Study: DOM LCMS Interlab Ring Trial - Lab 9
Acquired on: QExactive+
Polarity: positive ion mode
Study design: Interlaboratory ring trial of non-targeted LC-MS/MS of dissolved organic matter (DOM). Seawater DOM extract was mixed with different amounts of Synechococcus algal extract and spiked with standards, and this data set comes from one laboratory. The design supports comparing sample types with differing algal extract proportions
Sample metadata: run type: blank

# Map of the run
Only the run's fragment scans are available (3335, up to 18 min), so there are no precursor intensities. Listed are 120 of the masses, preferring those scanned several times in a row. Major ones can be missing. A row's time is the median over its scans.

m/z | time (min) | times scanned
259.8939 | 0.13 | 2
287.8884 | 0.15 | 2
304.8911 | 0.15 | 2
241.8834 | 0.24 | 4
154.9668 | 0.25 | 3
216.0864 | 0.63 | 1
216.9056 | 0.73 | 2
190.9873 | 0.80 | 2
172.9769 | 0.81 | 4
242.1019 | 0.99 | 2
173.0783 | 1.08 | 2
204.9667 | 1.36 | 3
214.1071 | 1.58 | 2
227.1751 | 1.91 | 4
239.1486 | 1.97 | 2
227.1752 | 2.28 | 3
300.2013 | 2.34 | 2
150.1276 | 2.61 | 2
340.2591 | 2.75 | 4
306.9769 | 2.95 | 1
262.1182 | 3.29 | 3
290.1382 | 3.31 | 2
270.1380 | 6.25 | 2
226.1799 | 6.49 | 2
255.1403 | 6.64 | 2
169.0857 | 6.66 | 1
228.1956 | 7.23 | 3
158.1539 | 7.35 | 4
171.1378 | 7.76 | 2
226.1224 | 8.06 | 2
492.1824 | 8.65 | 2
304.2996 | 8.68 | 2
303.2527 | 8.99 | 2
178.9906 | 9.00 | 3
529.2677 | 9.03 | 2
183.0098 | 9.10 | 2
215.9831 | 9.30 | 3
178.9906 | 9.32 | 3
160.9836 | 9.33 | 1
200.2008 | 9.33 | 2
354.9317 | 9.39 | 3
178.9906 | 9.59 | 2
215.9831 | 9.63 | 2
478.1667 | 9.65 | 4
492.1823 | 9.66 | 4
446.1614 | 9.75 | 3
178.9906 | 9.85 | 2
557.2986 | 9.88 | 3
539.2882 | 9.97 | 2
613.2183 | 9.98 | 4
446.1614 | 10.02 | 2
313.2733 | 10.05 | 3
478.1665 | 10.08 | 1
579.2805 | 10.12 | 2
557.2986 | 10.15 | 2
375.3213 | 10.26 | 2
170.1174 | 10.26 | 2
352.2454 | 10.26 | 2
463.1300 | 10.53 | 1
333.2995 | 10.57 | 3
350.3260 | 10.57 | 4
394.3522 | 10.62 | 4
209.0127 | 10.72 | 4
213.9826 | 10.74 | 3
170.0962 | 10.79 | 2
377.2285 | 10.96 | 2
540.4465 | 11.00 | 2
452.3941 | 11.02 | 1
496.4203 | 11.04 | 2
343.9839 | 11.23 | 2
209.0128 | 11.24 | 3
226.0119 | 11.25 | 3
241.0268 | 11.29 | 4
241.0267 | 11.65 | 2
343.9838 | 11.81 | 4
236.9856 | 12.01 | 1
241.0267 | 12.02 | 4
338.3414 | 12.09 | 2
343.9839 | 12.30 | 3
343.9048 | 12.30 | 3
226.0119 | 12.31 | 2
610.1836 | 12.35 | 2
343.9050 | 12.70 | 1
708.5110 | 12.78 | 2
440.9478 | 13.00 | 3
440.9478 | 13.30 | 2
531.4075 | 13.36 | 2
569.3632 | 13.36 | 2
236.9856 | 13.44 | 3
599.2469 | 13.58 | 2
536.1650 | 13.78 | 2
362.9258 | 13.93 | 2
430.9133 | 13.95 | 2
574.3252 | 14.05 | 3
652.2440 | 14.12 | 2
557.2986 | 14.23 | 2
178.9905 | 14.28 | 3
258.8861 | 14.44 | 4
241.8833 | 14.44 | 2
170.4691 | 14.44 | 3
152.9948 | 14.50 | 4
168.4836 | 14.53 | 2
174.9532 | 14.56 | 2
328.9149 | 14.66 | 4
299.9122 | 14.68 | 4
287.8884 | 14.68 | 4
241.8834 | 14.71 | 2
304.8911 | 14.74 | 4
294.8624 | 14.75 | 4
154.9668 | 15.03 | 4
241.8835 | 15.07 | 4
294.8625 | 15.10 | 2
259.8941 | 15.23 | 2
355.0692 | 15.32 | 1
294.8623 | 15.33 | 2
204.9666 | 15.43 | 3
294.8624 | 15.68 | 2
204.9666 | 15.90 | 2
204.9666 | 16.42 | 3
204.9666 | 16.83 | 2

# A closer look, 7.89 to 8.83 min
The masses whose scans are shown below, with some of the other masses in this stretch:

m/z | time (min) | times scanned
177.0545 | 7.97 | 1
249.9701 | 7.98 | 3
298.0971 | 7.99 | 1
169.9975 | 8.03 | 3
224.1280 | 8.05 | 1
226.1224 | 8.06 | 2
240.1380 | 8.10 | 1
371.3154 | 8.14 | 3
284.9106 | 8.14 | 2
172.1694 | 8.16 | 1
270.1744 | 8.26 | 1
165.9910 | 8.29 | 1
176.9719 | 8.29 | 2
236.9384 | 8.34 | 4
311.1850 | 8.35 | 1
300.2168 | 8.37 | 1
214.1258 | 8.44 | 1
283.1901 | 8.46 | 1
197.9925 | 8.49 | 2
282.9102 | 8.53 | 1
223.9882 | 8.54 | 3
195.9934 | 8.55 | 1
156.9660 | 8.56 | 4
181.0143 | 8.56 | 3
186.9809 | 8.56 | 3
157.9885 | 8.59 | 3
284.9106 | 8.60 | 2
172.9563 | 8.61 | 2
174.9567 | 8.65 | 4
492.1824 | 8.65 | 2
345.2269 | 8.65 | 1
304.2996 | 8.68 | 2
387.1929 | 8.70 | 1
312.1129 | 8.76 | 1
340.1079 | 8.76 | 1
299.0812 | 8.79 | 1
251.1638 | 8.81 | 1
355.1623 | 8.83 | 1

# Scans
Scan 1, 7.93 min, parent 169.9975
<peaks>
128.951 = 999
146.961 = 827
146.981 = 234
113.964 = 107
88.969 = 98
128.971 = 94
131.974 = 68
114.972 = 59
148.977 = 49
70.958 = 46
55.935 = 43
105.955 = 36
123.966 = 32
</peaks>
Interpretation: Reads as inorganic or metal-containing ion. Confidence 0.80.

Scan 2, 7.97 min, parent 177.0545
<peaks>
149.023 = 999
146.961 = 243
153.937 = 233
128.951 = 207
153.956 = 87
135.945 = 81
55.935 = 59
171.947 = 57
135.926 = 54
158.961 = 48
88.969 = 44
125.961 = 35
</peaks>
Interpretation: Tentatively Monoethyl phthalate, CCOC(=O)c1ccccc1C(=O)O (C10H10O4, [M+H-H2O]+). Confidence 0.54.
Peak assignments: 149.023: C8H5O3+
Structure candidates for C10H10O4 [M+H-H2O]+, most likely first: 0.54 Monoethyl phthalate, CCOC(=O)c1ccccc1C(=O)O | 0.46 not listed

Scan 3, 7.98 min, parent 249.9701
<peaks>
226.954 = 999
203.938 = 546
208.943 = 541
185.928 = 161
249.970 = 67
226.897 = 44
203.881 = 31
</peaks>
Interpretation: Reads as inorganic or metal-containing ion. Confidence 0.80.

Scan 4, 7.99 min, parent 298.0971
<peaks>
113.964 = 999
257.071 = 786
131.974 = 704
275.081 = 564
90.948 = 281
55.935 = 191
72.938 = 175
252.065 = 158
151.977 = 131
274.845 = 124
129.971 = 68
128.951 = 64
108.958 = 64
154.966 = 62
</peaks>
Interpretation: Likely iron adduct ion: FeC12H22N2O3+. Confidence 0.90.

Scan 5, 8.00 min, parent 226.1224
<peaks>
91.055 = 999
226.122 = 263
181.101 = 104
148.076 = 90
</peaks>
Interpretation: Composition C15H16NO+; not identified further. Confidence 1.00.
Peak assignments: 91.055: C7H7+ | 148.076: C9H10NO+ | 181.101: C14H13+ | 226.122: precursor

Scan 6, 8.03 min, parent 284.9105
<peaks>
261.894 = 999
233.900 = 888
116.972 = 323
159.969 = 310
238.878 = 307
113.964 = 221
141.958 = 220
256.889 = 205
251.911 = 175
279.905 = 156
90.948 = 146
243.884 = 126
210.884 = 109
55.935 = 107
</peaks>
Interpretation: Reads as inorganic or metal-containing ion. Confidence 0.80.

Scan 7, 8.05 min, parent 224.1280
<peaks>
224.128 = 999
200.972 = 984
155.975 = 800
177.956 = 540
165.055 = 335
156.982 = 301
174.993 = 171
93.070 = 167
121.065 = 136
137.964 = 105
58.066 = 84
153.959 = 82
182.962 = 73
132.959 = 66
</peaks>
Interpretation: Best ion formula, uncertain: C12H18NO3+. Some main peaks are unassigned, so the spectrum may be mixed.

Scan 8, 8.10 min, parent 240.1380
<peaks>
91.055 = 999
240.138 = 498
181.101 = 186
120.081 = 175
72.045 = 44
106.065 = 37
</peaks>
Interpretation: Tentatively N,N-dibenzylacetamide, CC(=O)N(Cc1ccccc1)Cc1ccccc1 (C16H17NO, [M+H]+). Confidence 0.59. Class: Benzene and substituted derivatives.
Peak assignments: 72.045: C3H6NO+ | 91.055: C7H7+ | 120.081: C8H10N+ | 181.101: C14H13+ | 240.138: precursor
Structure candidates for C16H17NO [M+H]+, most likely first: 0.59 N,N-dibenzylacetamide, CC(=O)N(Cc1ccccc1)Cc1ccccc1 | 0.41 not listed

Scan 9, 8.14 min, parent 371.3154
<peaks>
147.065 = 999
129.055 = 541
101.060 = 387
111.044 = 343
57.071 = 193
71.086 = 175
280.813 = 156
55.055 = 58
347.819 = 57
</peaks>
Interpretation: [M+H]+, C22H42O4, C(CCC)C(CC)COC(=O)CCCCC(=O)OCC(CC)CCCC, Di(2-ethylhexyl) adipate [level 2]. (Lipids and lipid-like molecules / Fatty Acyls).
Peak assignments: 55.055: C4H7+ | 57.071: C4H9+ | 71.086: C5H11+ | 101.060: C5H9O2+ | 111.044: C6H7O2+ | 129.055: C6H9O3+ | 147.065: C6H11O4+

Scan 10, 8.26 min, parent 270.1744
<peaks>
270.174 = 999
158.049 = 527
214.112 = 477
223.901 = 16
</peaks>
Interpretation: C12H24N5S+; most likely C12H23N5S as [M+H]+. No structure assigned. Confidence 0.99. Class: Triazines.
Peak assignments: 214.112: C8H16N5S+ | 270.174: precursor
Structure candidates for C12H23N5S [M+H]+, most likely first: 0.45 CSc1nc(NC(C)(C)C)nc(NC(C)(C)C)n1 | 0.55 not listed

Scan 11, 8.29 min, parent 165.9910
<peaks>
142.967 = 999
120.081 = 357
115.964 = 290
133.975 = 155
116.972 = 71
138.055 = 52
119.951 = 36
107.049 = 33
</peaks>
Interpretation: Reads as inorganic or metal-containing ion. Confidence 0.80.

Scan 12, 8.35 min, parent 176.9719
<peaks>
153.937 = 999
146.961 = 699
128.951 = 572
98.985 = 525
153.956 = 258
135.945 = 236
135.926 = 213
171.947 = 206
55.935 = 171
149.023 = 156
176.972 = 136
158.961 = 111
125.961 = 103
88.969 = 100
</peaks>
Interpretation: Reads as inorganic or metal-containing ion. Confidence 0.80.

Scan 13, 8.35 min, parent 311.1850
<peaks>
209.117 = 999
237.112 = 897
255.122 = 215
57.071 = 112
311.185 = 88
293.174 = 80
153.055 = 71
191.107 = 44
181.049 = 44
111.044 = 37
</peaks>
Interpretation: C17H27O5+; most likely C17H26O5 as [M+H]+. No structure assigned. Confidence 0.83.
Peak assignments: 57.071: C4H9+ | 153.055: C8H9O3+ | 181.049: C9H9O4+ | 191.107: C12H15O2+ | 209.117: C12H17O3+ | 237.112: C13H17O4+ | 255.122: C13H19O5+ | 293.174: C17H25O4+ | 311.185: precursor

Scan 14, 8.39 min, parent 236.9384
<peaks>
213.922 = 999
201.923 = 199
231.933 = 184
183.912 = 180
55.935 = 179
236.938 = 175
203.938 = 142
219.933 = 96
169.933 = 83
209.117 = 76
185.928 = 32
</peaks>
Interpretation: Reads as inorganic or metal-containing ion. Confidence 0.80.

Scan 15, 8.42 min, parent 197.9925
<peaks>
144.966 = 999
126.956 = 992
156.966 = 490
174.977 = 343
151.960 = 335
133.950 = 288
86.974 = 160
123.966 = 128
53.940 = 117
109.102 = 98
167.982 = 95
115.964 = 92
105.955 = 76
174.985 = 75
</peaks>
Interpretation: Reads as inorganic or metal-containing ion. Confidence 0.80.

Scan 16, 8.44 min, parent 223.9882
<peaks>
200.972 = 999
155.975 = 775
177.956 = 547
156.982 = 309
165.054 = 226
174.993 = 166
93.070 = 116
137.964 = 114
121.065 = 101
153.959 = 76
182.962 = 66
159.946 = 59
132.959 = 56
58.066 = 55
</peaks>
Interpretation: Reads as inorganic or metal-containing ion. Confidence 0.80.

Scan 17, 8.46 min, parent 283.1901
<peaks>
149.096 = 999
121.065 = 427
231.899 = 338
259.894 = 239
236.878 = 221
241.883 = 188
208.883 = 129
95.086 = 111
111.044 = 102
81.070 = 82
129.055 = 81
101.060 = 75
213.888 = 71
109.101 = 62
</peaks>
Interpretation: C16H27O4+; most likely C16H26O4 as [M+H]+. No structure assigned. Confidence 0.77.
Peak assignments: 81.070: C6H9+ | 95.086: C7H11+ | 101.060: C5H9O2+ | 109.101: C8H13+ | 111.044: C6H7O2+ | 121.065: C8H9O+ | 129.055: C6H9O3+ | 149.096: C10H13O+
Structure candidates for C16H26O4 [M+H]+, most likely first: 0.14 COC(C)CC(=O)C1=C(C)C(OC(C)=O)CCC1(C)C | 0.06 COC(=O)C=CCCC(C)C=C(C)C(=O)OC(C)(C)C | 0.06 1-[2-[2-(2-methylphenoxy)propoxy]propoxy]propan-1-ol, CCC(O)OCC(C)OCC(C)Oc1ccccc1C | 0.04 1-[2-[2-(3-methylphenoxy)propoxy]propoxy]propan-1-ol, CCC(O)OCC(C)OCC(C)Oc1cccc(C)c1 | 0.70 not listed

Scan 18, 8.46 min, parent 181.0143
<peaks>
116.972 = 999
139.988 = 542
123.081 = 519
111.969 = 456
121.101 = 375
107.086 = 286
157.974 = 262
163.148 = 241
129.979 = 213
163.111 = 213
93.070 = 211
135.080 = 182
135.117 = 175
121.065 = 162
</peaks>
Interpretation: No formula scored well. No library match.

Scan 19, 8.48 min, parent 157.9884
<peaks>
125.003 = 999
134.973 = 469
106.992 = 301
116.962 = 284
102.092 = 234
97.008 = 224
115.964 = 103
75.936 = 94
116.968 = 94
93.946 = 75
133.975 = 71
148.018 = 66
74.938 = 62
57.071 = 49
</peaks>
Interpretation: Likely calcium adduct ion: CaC5H5NONa+. Confidence 0.66.

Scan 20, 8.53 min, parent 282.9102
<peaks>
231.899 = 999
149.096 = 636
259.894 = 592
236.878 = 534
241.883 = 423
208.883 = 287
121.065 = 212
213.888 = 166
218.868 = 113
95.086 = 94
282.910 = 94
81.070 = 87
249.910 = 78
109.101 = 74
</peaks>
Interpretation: Reads as inorganic or metal-containing ion. Confidence 0.80.

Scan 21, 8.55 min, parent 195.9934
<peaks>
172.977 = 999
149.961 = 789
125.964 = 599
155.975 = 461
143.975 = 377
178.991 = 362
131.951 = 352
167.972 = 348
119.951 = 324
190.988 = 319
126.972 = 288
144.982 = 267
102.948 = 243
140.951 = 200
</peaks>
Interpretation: Reads as inorganic or metal-containing ion. Confidence 0.80.

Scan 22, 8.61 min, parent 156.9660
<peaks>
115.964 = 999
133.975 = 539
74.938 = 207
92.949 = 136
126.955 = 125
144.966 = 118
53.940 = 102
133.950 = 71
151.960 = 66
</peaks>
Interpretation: Reads as inorganic or metal-containing ion. Confidence 0.80.

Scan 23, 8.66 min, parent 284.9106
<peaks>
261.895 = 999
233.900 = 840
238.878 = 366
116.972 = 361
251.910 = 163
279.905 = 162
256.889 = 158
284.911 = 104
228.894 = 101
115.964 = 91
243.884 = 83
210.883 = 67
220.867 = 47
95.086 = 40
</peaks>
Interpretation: Reads as inorganic or metal-containing ion. Confidence 0.80.

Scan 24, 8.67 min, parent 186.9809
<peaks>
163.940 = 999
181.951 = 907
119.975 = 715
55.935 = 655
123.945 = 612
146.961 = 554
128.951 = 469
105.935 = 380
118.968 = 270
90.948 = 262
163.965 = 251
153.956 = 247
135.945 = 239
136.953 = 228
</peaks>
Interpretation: Reads as inorganic or metal-containing ion. Confidence 0.80.

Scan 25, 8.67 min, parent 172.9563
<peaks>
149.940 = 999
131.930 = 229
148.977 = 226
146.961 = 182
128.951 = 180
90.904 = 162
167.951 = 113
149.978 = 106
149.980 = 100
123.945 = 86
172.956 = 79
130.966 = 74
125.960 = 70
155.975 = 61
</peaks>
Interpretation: Reads as inorganic or metal-containing ion. Confidence 0.80.

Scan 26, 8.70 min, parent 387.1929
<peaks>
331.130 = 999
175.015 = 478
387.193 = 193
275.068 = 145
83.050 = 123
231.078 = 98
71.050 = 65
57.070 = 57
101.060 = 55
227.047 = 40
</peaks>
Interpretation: Best ion formula, uncertain: C21H27N2O5+. Confidence 0.75.
Peak assignments: 57.070: C4H9+ | 71.050: C4H7O+ | 83.050: C5H7O+ | 101.060: C5H9O2+ | 275.068: C13H11N2O5+ | 331.130: C17H19N2O5+ | 387.193: precursor

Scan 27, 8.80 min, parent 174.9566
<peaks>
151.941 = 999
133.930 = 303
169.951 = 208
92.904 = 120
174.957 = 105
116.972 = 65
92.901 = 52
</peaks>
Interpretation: Reads as inorganic or metal-containing ion. Confidence 0.80.

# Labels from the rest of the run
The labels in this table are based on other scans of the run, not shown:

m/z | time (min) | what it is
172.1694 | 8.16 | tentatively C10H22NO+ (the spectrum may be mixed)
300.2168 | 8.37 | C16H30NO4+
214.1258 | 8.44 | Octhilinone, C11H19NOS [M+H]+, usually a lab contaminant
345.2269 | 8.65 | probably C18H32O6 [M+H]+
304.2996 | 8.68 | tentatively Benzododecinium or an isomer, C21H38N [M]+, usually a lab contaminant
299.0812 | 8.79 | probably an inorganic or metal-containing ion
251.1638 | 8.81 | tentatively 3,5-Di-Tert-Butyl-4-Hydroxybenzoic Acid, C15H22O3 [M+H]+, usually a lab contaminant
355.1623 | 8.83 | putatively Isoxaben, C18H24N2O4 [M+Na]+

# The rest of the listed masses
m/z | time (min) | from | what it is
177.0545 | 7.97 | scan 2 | tentatively Monoethyl phthalate, C10H10O4 [M+H-H2O]+, usually a lab contaminant
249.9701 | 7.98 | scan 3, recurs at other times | probably an inorganic or metal-containing ion (perhaps background, or a peak's tail)
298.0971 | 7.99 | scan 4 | probably an iron adduct ion
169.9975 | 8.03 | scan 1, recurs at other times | probably an inorganic or metal-containing ion (perhaps background, or a peak's tail)
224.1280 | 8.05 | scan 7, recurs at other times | tentatively C12H18NO3+ (the spectrum may be mixed) (perhaps background, or a peak's tail)
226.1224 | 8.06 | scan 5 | C15H16NO+
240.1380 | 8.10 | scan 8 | tentatively N,N-dibenzylacetamide, C16H17NO [M+H]+
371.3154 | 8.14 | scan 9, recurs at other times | putatively Di(2-ethylhexyl) adipate, C22H42O4 [M+H]+, usually a lab contaminant (perhaps background, or a peak's tail)
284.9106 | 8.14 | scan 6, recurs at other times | probably an inorganic or metal-containing ion (perhaps background, or a peak's tail)
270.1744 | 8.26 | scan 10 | probably C12H23N5S [M+H]+
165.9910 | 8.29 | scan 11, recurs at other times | probably an inorganic or metal-containing ion (perhaps background, or a peak's tail)
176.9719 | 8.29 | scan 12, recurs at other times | probably an inorganic or metal-containing ion (perhaps background, or a peak's tail)
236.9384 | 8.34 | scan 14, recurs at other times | probably an inorganic or metal-containing ion (perhaps background, or a peak's tail)
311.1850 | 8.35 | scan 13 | probably C17H26O5 [M+H]+
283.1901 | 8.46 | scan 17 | probably C16H26O4 [M+H]+
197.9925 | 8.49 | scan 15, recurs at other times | probably an inorganic or metal-containing ion (perhaps background, or a peak's tail)
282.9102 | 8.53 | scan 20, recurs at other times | probably an inorganic or metal-containing ion (perhaps background, or a peak's tail)
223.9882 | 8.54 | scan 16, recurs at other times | probably an inorganic or metal-containing ion (perhaps background, or a peak's tail)
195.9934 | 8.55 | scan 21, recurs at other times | probably an inorganic or metal-containing ion (perhaps background, or a peak's tail)
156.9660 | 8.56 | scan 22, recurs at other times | probably an inorganic or metal-containing ion (perhaps background, or a peak's tail)
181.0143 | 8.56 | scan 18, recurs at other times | not assigned (perhaps background, or a peak's tail)
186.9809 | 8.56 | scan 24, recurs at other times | probably an inorganic or metal-containing ion (perhaps background, or a peak's tail)
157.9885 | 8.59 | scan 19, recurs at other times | probably a calcium adduct ion (perhaps background, or a peak's tail)
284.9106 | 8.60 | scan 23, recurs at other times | probably an inorganic or metal-containing ion (perhaps background, or a peak's tail)
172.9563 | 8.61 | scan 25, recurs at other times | probably an inorganic or metal-containing ion (perhaps background, or a peak's tail)
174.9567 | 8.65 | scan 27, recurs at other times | probably an inorganic or metal-containing ion (perhaps background, or a peak's tail)
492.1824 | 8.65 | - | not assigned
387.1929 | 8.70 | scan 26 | tentatively C21H27N2O5+
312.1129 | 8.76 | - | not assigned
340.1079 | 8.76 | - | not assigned